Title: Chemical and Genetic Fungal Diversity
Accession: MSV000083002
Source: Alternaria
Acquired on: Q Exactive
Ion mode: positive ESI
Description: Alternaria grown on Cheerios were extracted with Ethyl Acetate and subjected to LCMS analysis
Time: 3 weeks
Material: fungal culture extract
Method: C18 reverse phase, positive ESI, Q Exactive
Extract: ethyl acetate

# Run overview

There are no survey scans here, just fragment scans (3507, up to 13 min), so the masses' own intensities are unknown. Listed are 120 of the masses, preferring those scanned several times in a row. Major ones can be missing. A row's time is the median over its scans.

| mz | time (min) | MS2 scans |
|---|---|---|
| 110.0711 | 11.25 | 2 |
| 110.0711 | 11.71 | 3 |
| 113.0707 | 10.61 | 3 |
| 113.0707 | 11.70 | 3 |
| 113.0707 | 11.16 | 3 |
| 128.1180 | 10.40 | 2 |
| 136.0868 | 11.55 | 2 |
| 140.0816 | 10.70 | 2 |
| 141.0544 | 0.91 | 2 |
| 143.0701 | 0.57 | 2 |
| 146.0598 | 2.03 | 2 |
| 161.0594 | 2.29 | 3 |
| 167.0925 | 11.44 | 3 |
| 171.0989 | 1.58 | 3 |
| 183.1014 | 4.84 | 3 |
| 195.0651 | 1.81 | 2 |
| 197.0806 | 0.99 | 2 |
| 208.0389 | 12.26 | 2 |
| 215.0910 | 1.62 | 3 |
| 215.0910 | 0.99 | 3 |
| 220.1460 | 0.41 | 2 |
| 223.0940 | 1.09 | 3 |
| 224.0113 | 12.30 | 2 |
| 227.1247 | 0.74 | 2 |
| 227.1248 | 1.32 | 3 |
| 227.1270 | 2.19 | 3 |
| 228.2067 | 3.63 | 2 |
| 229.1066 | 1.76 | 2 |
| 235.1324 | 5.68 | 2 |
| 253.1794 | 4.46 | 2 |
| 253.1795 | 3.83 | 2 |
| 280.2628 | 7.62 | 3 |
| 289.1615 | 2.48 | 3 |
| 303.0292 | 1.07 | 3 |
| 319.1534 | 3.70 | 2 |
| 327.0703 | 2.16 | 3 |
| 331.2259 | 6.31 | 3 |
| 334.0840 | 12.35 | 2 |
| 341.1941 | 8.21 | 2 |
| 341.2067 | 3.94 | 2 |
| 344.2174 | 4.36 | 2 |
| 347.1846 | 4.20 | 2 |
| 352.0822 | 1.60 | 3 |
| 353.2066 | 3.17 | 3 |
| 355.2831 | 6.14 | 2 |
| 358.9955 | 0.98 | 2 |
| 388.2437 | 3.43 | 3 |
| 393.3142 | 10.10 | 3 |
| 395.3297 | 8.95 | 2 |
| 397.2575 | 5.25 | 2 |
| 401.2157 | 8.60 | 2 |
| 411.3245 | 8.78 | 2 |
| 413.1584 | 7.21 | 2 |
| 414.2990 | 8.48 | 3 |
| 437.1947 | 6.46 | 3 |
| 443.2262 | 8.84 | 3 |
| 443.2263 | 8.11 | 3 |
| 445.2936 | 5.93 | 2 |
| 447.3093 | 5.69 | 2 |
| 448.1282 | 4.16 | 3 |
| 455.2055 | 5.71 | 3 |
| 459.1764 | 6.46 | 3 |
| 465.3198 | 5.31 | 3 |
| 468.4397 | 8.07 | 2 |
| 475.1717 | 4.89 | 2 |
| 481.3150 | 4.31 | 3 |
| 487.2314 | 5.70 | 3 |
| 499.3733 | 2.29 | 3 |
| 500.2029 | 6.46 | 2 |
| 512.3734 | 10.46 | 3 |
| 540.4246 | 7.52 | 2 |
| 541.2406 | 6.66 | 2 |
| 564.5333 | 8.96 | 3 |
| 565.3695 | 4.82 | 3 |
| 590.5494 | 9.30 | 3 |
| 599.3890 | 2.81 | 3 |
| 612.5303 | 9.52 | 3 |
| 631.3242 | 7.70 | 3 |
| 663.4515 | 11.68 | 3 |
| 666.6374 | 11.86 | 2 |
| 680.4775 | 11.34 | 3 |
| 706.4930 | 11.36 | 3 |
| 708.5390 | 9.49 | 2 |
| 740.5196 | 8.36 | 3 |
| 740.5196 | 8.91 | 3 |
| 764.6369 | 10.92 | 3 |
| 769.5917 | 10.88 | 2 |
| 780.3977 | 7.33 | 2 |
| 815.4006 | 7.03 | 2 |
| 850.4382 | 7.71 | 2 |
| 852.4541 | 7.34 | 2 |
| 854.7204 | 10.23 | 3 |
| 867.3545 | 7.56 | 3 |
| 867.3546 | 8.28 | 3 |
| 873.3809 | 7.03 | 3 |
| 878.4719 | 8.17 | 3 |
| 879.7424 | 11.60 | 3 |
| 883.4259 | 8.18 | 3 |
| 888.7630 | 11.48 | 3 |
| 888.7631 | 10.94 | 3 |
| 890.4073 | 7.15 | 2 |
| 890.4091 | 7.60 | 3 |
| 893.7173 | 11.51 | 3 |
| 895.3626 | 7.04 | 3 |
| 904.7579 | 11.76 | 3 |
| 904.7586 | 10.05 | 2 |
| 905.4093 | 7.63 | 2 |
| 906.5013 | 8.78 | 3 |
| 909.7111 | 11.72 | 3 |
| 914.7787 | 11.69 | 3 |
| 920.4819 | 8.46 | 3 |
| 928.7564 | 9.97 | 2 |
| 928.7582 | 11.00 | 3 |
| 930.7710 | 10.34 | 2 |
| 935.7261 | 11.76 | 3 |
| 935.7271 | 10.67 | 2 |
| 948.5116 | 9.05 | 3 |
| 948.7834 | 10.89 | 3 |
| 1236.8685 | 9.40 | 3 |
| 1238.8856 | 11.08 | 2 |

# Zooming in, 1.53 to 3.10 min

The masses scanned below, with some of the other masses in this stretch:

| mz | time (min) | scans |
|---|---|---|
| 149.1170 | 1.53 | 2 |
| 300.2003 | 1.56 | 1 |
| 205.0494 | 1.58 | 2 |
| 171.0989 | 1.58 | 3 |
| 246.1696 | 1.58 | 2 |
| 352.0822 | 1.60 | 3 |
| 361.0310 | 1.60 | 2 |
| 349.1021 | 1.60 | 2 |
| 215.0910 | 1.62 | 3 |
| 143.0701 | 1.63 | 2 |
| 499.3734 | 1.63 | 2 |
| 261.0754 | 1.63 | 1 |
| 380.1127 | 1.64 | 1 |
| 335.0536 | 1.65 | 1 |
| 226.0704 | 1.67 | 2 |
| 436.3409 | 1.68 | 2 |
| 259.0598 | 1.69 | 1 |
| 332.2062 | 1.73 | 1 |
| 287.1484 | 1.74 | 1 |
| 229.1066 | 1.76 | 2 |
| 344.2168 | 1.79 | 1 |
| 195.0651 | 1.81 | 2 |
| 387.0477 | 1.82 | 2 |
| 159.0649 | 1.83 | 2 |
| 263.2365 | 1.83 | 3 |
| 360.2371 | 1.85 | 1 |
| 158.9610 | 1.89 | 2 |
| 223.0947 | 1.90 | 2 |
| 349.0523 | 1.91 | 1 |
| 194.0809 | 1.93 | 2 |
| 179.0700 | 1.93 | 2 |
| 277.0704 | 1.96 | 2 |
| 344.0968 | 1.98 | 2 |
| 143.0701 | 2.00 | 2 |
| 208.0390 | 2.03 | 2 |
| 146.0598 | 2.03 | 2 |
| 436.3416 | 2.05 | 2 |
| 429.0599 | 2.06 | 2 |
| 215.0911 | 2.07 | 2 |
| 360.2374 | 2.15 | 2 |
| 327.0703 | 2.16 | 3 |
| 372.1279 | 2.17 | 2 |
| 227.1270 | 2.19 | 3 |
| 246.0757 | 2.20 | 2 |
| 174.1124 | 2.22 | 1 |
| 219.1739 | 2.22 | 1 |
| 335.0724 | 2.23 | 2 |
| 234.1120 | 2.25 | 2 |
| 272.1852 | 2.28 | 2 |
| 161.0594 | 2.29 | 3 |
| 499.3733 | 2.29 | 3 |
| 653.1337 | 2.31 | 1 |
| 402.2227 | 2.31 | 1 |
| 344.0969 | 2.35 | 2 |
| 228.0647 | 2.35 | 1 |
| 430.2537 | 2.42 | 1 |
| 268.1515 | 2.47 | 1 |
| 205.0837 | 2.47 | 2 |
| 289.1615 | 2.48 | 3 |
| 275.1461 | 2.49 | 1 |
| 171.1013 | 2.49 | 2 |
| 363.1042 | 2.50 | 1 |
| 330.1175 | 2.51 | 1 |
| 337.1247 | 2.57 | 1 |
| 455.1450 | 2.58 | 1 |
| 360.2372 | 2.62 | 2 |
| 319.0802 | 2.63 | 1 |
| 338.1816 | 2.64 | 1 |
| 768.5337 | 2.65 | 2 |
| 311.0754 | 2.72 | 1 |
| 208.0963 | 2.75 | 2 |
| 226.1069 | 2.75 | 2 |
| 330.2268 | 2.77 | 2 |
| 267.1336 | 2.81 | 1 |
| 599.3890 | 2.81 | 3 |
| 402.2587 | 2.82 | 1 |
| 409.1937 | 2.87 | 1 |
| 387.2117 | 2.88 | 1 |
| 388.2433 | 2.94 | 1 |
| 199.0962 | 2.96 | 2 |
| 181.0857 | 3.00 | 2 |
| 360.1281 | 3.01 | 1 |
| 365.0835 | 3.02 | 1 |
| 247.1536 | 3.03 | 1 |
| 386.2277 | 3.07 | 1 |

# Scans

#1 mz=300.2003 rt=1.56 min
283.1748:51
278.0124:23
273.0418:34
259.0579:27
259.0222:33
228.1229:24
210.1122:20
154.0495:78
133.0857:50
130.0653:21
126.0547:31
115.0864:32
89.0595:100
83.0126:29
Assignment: Ion formula probably C12H30NO7+. A better scan would help confirm this.
Fragment ions:
83.0126 = C4H3O2+
89.0595 = C4H9O2+
133.0857 = C6H13O3+
283.1748 = C12H27O7+ (NH3 lost)

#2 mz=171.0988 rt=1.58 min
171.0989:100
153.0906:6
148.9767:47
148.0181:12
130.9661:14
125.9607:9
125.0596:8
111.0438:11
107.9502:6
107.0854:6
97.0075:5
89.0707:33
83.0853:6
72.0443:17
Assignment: Ion formula probably C12H12N+. What was isolated is the M+1 isotope of that ion.

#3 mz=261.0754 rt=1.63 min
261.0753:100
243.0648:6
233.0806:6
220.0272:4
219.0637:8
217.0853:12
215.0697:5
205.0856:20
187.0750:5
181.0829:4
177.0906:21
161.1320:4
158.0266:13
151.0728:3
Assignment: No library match. Formula: undetermined. Neutral losses: H2O to 243.0648, CO to 233.0806, CO2 to 217.0853, CH2O2 to 215.0697.

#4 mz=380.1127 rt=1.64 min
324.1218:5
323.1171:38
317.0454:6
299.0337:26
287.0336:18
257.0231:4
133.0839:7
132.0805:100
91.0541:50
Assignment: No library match. Candidate ion formulas, none certain: C16H23NNaO6S+, score 0.13. Fragments with one fitting formula: 132.0805 C9H10N+, 91.0541 C7H7+. Often a marker: 91.0541 (benzyl or tropylium); isomers are possible.

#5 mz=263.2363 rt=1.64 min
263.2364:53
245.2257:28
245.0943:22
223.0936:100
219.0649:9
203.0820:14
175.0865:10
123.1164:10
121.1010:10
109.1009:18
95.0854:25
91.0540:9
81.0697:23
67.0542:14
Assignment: The ion is C18H31O+.

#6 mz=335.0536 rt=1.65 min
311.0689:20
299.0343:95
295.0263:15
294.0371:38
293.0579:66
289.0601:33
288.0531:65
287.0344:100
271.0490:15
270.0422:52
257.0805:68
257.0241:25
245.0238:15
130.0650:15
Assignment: Likely formula C13H16Cl2N2O4 ([M+H]+, ion C13H17Cl2N2O4+).
Ranked candidates for C13H16Cl2N2O4 [M+H]+:
50% CC(=O)Nc1ccc(C(O)C(CO)NC(=O)C(Cl)Cl)cc1
50% not listed
Fragment ions:
130.0650 = C9H8N+
245.0238 = C10H11Cl2N2O+ (C3H6O3 lost)
257.0241 = C11H11Cl2N2O+ (C2H6O3 lost)
257.0805 = C12H16ClNO3+•
287.0344 = C12H13Cl2N2O2+ (CH4O2 lost)
293.0579 = C12H17Cl2NO3+•
299.0343 = C13H13Cl2N2O2+ (2 H2O lost)

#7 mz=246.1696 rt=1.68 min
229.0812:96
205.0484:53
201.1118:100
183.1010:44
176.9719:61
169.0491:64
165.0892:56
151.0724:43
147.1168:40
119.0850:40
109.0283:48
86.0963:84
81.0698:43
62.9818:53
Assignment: Ion formula probably C12H24NO4+.
Fragment ions:
81.0698 = C6H9+
109.0283 = C6H5O2+
119.0850 = C9H11+
147.1168 = C11H15+
183.1010 = C10H15O3+
201.1118 = C10H17O4+ (C2H7N lost)

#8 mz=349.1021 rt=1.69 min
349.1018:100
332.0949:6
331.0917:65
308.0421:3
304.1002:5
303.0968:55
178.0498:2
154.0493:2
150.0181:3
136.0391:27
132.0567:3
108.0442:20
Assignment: The ion is C16H17N2O7+.
Fragment ions:
108.0442 = C6H6NO+
136.0391 = C7H6NO2+
150.0181 = C7H4NO3+
303.0968 = C15H15N2O5+ (CH2O2 lost)
331.0917 = C16H15N2O6+ (H2O lost)
349.1018 = precursor

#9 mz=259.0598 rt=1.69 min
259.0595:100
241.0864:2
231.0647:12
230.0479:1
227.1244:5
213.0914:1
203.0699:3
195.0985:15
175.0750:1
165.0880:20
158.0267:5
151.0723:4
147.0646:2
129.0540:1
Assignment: The ion is C14H11O5+. A better scan would help confirm this.

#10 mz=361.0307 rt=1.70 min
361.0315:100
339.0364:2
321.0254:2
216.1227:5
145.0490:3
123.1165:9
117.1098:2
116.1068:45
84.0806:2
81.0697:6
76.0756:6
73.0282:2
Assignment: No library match. Formula: undetermined. Fragments with one fitting formula: 123.1165 C9H15+, 116.1068 C6H14NO+, 84.0806 C5H10N+, 81.0697 C6H9+, 76.0756 C3H10NO+.

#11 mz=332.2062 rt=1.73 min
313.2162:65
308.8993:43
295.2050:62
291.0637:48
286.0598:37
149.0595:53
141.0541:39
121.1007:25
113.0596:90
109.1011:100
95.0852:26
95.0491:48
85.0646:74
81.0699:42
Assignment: Ion formula probably C16H30NO6+.
Fragment ions:
81.0699 = C6H9+
85.0646 = C5H9O+
95.0491 = C6H7O+
95.0852 = C7H11+
109.1011 = C8H13+
113.0596 = C6H9O2+
121.1007 = C9H13+
141.0541 = C7H9O3+
149.0595 = C9H9O2+

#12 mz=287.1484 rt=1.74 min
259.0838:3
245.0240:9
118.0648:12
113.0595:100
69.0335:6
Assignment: [M+H]+ of C14H22O6; best candidate, uncertain: C=C(C)C(=O)OCCOCCOCCOC(=O)C(=C)C.
Ranked candidates for C14H22O6 [M+H]+:
61% C=C(C)C(=O)OCCOCCOCCOC(=O)C(=C)C
39% not listed
Fragment ions:
69.0335 = C4H5O+
113.0595 = C6H9O2+

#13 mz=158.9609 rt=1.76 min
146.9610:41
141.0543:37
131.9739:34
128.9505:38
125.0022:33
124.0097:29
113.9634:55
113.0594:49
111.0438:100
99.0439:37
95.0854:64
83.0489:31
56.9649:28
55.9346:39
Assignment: Likely iron adduct ion: FeC3H5NO3+. A better scan would help confirm this.

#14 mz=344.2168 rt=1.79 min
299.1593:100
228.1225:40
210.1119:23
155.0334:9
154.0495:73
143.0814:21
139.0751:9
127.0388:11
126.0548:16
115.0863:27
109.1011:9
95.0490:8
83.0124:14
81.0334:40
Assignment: Ion formula probably C16H30N3O5+.
Fragment ions:
81.0334 = C5H5O+
83.0124 = C4H3O2+
95.0490 = C6H7O+
109.1011 = C8H13+
115.0863 = C5H11N2O+
126.0548 = C6H8NO2+
127.0388 = C6H7O3+
139.0751 = C8H11O2+
143.0814 = C6H11N2O2+
154.0495 = C7H8NO3+
155.0334 = C7H7O4+
210.1119 = C11H16NO3+
228.1225 = C11H18NO4+
299.1593 = C14H23N2O5+ (C2H7N lost)

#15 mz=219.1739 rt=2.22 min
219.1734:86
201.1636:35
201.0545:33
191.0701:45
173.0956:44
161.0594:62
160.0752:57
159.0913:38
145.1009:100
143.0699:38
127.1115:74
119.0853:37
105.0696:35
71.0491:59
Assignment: The ion is C15H23O+.
Fragment ions:
71.0491 = C4H7O+
105.0696 = C8H9+
119.0853 = C9H11+
127.1115 = C8H15O+ (C7H8 lost)
145.1009 = C11H13+ (C4H10O lost)
201.1636 = C15H21+ (H2O lost)
219.1734 = precursor

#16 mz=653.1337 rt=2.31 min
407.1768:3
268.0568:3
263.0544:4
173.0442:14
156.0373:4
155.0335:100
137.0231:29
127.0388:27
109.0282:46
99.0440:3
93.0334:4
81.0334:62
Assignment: Level 4: C28H28O18 | [M+H]+.
Fragment ions:
81.0334 = C5H5O+
93.0334 = C6H5O+
109.0282 = C6H5O2+
127.0388 = C6H7O3+
137.0231 = C7H5O3+
155.0335 = C7H7O4+
173.0442 = C7H9O5+

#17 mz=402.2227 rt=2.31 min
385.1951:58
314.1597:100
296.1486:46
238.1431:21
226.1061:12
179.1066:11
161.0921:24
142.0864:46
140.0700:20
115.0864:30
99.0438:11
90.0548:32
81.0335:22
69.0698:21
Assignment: Ion formula probably C18H32N3O7+.
Fragment ions:
69.0698 = C5H9+
81.0335 = C5H5O+
90.0548 = C3H8NO2+
99.0438 = C5H7O2+
115.0864 = C5H11N2O+
140.0700 = C7H10NO2+
142.0864 = C7H12NO2+
161.0921 = C6H13N2O3+
179.1066 = C11H15O2+
226.1061 = C11H16NO4+
238.1431 = C13H20NO3+
296.1486 = C15H22NO5+
314.1597 = C15H24NO6+ (C3H8N2O lost)
385.1951 = C18H29N2O7+ (NH3 lost)

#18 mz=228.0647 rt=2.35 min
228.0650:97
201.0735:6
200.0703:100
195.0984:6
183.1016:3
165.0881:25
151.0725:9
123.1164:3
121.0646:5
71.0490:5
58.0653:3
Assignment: Ion formula probably C13H10NO3+.
Fragment ions:
200.0703 = C12H10NO2+ (CO lost)
228.0650 = precursor

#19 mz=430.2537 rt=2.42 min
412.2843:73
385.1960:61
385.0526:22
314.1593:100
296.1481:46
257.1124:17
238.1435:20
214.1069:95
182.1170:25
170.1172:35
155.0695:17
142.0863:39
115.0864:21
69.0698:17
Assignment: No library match. Formula: undetermined. Neutral losses: C2H7N to 385.1960. Fragments with one fitting formula: 170.1172 C9H16NO2+, 155.0695 C8H11O3+, 142.0863 C7H12NO2+, 115.0864 C5H11N2O+, 69.0698 C5H9+.

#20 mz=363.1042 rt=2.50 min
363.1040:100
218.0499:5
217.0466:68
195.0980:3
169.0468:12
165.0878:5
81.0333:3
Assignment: Likely formula C16H20O8 ([M+Na]+, ion C16H20NaO8+).
Fragment ions:
81.0333 = C5H5O+
165.0878 = C8H14NaO2+
169.0468 = C6H10NaO4+
217.0466 = C10H10NaO4+
363.1040 = precursor

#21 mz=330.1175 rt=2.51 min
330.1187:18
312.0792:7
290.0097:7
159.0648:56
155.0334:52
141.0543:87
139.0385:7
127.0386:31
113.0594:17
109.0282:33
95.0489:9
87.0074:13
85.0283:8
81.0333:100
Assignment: The ion is C14H20NO8+.
Fragment ions:
81.0333 = C5H5O+
85.0283 = C4H5O2+
87.0074 = C3H3O3+
95.0489 = C6H7O+
109.0282 = C6H5O2+
113.0594 = C6H9O2+
127.0386 = C6H7O3+
139.0385 = C7H7O3+
141.0543 = C7H9O3+
155.0334 = C7H7O4+
159.0648 = C7H11O4+
330.1187 = precursor

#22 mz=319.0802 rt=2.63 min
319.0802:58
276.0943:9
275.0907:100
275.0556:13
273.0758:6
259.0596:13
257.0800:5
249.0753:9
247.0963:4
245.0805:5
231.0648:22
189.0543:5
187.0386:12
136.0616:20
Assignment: Likely formula C16H14O7 ([M+H]+, ion C16H15O7+).
Fragment ions:
187.0386 = C11H7O3+
189.0543 = C11H9O3+
231.0648 = C13H11O4+ (C3H4O3 lost)
245.0805 = C14H13O4+ (C2H2O3 lost)
247.0963 = C14H15O4+ (C2O3 lost)
249.0753 = C13H13O5+ (C3H2O2 lost)
257.0800 = C15H13O4+ (CH2O3 lost)
259.0596 = C14H11O5+ (C2H4O2 lost)
273.0758 = C15H13O5+ (CH2O2 lost)
275.0907 = C15H15O5+ (CO2 lost)
319.0802 = precursor

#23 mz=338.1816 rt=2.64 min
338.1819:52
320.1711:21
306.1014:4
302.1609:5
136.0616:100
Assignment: Likely formula C15H23N5O4 ([M+H]+, ion C15H24N5O4+).
Fragment ions:
136.0616 = C5H6N5+
302.1609 = C15H20N5O2+ (2 H2O lost)
320.1711 = C15H22N5O3+ (H2O lost)
338.1819 = precursor

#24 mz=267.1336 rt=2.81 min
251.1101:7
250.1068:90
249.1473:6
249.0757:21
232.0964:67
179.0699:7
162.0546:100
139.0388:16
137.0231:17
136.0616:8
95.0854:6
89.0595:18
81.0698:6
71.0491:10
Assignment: Likely formula C13H15NO4 ([M+NH4]+, ion C13H19N2O4+).
Fragment ions:
71.0491 = C4H7O+
81.0698 = C6H9+
89.0595 = C4H9O2+
95.0854 = C7H11+
137.0231 = C7H5O3+
139.0388 = C7H7O3+
162.0546 = C9H8NO2+
179.0699 = C10H11O3+ (C3H8N2O lost)
232.0964 = C13H14NO3+ (H2O + NH3 lost)
250.1068 = C13H16NO4+ (NH3 lost)

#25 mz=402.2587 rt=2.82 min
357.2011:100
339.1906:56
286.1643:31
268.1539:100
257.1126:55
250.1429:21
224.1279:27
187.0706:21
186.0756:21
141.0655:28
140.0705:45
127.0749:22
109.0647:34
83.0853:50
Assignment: Ion formula probably C19H36N3O6+.
Fragment ions:
83.0853 = C6H11+
109.0647 = C7H9O+
127.0749 = C7H11O2+
140.0705 = C7H10NO2+
141.0655 = C6H9N2O2+
186.0756 = C8H12NO4+
187.0706 = C7H11N2O4+
224.1279 = C12H18NO3+
257.1126 = C11H17N2O5+
268.1539 = C14H22NO4+
286.1643 = C14H24NO5+
339.1906 = C17H27N2O5+
357.2011 = C17H29N2O6+ (C2H7N lost)

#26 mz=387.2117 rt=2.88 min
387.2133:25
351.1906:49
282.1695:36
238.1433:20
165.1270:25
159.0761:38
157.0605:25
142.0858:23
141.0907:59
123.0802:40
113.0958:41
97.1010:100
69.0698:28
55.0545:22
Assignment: C18H31N2O7+ fits the precursor's mass; [M+H]+ of C18H30N2O7. Structure not assigned.
Fragment ions:
55.0545 = C4H7+
69.0698 = C5H9+
97.1010 = C7H13+
113.0958 = C7H13O+
123.0802 = C8H11O+
141.0907 = C8H13O2+
142.0858 = C7H12NO2+
157.0605 = C6H9N2O3+
159.0761 = C6H11N2O3+
165.1270 = C11H17O+
238.1433 = C13H20NO3+
282.1695 = C15H24NO4+
351.1906 = C18H27N2O5+ (2 H2O lost)
387.2133 = precursor

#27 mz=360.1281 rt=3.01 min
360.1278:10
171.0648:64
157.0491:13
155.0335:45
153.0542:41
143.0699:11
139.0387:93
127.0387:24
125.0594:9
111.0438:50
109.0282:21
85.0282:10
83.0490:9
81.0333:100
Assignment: Likely formula C15H18O9 ([M+NH4]+, ion C15H22NO9+).
Fragment ions:
81.0333 = C5H5O+
83.0490 = C5H7O+
85.0282 = C4H5O2+
109.0282 = C6H5O2+
111.0438 = C6H7O2+
125.0594 = C7H9O2+
127.0387 = C6H7O3+
139.0387 = C7H7O3+
143.0699 = C7H11O3+
153.0542 = C8H9O3+
155.0335 = C7H7O4+
157.0491 = C7H9O4+
171.0648 = C8H11O4+
360.1278 = precursor

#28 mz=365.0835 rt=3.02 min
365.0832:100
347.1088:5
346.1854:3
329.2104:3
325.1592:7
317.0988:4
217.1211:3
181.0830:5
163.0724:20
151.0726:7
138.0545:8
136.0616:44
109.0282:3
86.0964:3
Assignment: Comes out with scan 27, and the two masses fit one molecule, C15H18O9, as [M+NH4]+ there and [M+Na]+ here. So this ion is probably C15H18NaO9+.

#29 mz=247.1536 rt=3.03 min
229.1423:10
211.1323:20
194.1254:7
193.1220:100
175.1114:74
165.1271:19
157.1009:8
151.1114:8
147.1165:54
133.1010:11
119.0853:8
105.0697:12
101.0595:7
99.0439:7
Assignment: Likely formula C12H22O5 ([M+H]+, ion C12H23O5+).
Ranked candidates for C12H22O5 [M+H]+:
12% 6-hydroxydodecanedioic acid, O=C(O)CCCCCC(O)CCCCC(=O)O
7% 5-hydroxydodecanedioic acid, O=C(O)CCCCCCC(O)CCCC(=O)O
81% not listed
Fragment ions:
99.0439 = C5H7O2+
101.0595 = C5H9O2+
105.0697 = C8H9+
119.0853 = C9H11+
133.1010 = C10H13+
147.1165 = C11H15+
151.1114 = C10H15O+
157.1009 = C12H13+
165.1271 = C11H17O+
175.1114 = C12H15O+
193.1220 = C12H17O2+ (3 H2O lost)
211.1323 = C12H19O3+ (2 H2O lost)
229.1423 = C12H21O4+ (H2O lost)

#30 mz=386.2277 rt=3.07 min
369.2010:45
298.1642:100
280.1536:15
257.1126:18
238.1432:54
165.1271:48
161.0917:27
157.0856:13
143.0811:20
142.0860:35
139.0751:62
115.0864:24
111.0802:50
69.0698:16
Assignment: The ion is C18H32N3O6+.
Fragment ions:
69.0698 = C5H9+
111.0802 = C7H11O+
115.0864 = C5H11N2O+
139.0751 = C8H11O2+
142.0860 = C7H12NO2+
143.0811 = C6H11N2O2+
157.0856 = C8H13O3+
161.0917 = C6H13N2O3+
165.1271 = C11H17O+
238.1432 = C13H20NO3+
257.1126 = C11H17N2O5+
280.1536 = C15H22NO4+
298.1642 = C15H24NO5+ (C3H8N2O lost)
369.2010 = C18H29N2O6+ (NH3 lost)

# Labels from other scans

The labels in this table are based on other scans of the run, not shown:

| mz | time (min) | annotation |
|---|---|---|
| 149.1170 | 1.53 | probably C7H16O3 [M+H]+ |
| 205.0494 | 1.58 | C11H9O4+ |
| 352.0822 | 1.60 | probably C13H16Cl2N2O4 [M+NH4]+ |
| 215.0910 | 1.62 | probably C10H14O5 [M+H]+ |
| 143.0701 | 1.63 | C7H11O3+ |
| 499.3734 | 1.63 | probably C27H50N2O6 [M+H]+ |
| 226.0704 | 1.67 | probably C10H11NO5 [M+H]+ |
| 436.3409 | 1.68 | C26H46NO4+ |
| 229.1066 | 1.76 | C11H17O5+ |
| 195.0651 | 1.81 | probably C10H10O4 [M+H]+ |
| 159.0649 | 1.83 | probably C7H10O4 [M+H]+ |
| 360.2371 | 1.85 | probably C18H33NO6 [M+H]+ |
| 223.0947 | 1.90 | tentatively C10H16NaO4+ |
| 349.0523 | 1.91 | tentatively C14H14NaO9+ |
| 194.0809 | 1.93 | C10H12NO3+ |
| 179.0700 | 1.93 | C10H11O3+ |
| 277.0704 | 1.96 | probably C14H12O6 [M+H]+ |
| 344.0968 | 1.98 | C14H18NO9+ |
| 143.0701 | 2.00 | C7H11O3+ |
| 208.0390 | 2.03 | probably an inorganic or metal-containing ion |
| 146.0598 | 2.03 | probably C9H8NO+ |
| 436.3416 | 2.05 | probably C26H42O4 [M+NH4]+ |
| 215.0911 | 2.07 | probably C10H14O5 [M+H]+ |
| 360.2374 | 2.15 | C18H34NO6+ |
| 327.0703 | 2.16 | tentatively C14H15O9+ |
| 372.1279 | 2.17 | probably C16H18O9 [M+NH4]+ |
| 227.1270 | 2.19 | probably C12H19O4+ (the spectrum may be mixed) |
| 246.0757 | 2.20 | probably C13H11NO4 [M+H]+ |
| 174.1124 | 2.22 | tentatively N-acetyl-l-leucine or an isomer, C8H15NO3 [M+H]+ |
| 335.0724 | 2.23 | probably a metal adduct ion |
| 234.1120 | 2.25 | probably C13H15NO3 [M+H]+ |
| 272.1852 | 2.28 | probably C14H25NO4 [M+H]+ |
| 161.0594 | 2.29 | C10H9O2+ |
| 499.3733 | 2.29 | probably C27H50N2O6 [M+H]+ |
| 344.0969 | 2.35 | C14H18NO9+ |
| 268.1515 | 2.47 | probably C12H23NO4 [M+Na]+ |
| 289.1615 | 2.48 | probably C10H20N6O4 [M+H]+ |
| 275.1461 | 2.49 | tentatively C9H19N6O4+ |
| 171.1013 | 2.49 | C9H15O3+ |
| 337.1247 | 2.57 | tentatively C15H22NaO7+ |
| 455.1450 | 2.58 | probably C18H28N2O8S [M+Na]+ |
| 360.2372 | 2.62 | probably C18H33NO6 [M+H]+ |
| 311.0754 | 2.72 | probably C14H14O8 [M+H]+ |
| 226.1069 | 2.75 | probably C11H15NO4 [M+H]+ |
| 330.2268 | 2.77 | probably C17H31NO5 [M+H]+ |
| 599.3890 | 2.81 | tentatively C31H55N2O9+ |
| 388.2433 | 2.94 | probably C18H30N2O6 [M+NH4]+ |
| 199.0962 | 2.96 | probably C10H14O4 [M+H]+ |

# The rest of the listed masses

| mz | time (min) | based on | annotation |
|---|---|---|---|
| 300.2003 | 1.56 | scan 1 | tentatively C12H30NO7+ |
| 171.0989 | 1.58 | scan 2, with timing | probably [M+Na]+ of the molecule that gives 149.1170 (C7H16O3) |
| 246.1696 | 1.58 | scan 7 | tentatively C12H24NO4+ |
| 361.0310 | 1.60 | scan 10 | not assigned |
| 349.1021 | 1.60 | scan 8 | C16H17N2O7+ |
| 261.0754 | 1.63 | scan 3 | not assigned |
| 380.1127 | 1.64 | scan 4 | not assigned |
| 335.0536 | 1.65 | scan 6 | probably C13H16Cl2N2O4 [M+H]+ |
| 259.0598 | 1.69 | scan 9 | probably C14H11O5+ |
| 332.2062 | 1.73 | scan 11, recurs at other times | tentatively C16H30NO6+ (perhaps background, or a peak's tail) |
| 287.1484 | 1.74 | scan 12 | tentatively C=C(C)C(=O)OCCOCCOCCOC(=O)C(=C)C, C14H22O6 [M+H]+, usually a lab contaminant |
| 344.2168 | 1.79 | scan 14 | tentatively C16H30N3O5+ |
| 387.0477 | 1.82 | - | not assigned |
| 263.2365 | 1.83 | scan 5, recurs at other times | probably C18H31O+ (perhaps background, or a peak's tail) |
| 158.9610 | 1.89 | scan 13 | probably an iron adduct ion |
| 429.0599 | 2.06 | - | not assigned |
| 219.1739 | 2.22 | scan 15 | C15H23O+ |
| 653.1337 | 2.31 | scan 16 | probably C28H28O18 [M+H]+ |
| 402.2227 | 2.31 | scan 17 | tentatively C18H32N3O7+ |
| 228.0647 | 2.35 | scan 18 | tentatively C13H10NO3+ |
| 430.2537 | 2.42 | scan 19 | not assigned |
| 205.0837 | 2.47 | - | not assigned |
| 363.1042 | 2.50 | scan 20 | probably C16H20O8 [M+Na]+ |
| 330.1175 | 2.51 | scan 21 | C14H20NO8+ |
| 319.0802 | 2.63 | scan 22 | probably C16H14O7 [M+H]+ |
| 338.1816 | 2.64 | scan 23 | probably C15H23N5O4 [M+H]+ |
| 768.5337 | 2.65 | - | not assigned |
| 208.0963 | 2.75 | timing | probably [M+H-H2O]+ of the molecule that gives 226.1069 (C11H15NO4) |
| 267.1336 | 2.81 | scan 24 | probably C13H15NO4 [M+NH4]+ |
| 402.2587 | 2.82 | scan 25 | tentatively C19H36N3O6+ |
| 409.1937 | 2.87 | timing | probably [M+Na]+ of the molecule that gives 387.2117 (C18H30N2O7) |
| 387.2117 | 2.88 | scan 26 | probably C18H30N2O7 [M+H]+ |
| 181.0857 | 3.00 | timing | probably [M+H-H2O]+ of the molecule that gives 199.0962 (C10H14O4) |
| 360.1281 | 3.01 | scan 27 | probably C15H18O9 [M+NH4]+ |
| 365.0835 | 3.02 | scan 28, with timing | probably [M+Na]+ of the molecule that gives 360.1281 (C15H18O9) |
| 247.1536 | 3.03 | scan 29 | probably C12H22O5 [M+H]+ |
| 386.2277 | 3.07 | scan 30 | C18H32N3O6+ |

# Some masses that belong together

- At 1.53 min, 2 masses probably come from one molecule, C7H16O3: 149.1170 [M+H]+ and 171.0989 [M+Na]+.
- At 2.75 min, 2 masses probably come from one molecule, C11H15NO4: 226.1069 [M+H]+ and 208.0963 [M+H-H2O]+.
- At 2.88 min, 2 masses probably come from one molecule, C18H30N2O7: 387.2117 [M+H]+ and 409.1937 [M+Na]+.
- At 2.96 min, 2 masses probably come from one molecule, C10H14O4: 199.0962 [M+H]+ and 181.0857 [M+H-H2O]+.
- At 3.01 min, 2 masses probably come from one molecule, C15H18O9: 360.1281 [M+NH4]+ and 365.0835 [M+Na]+.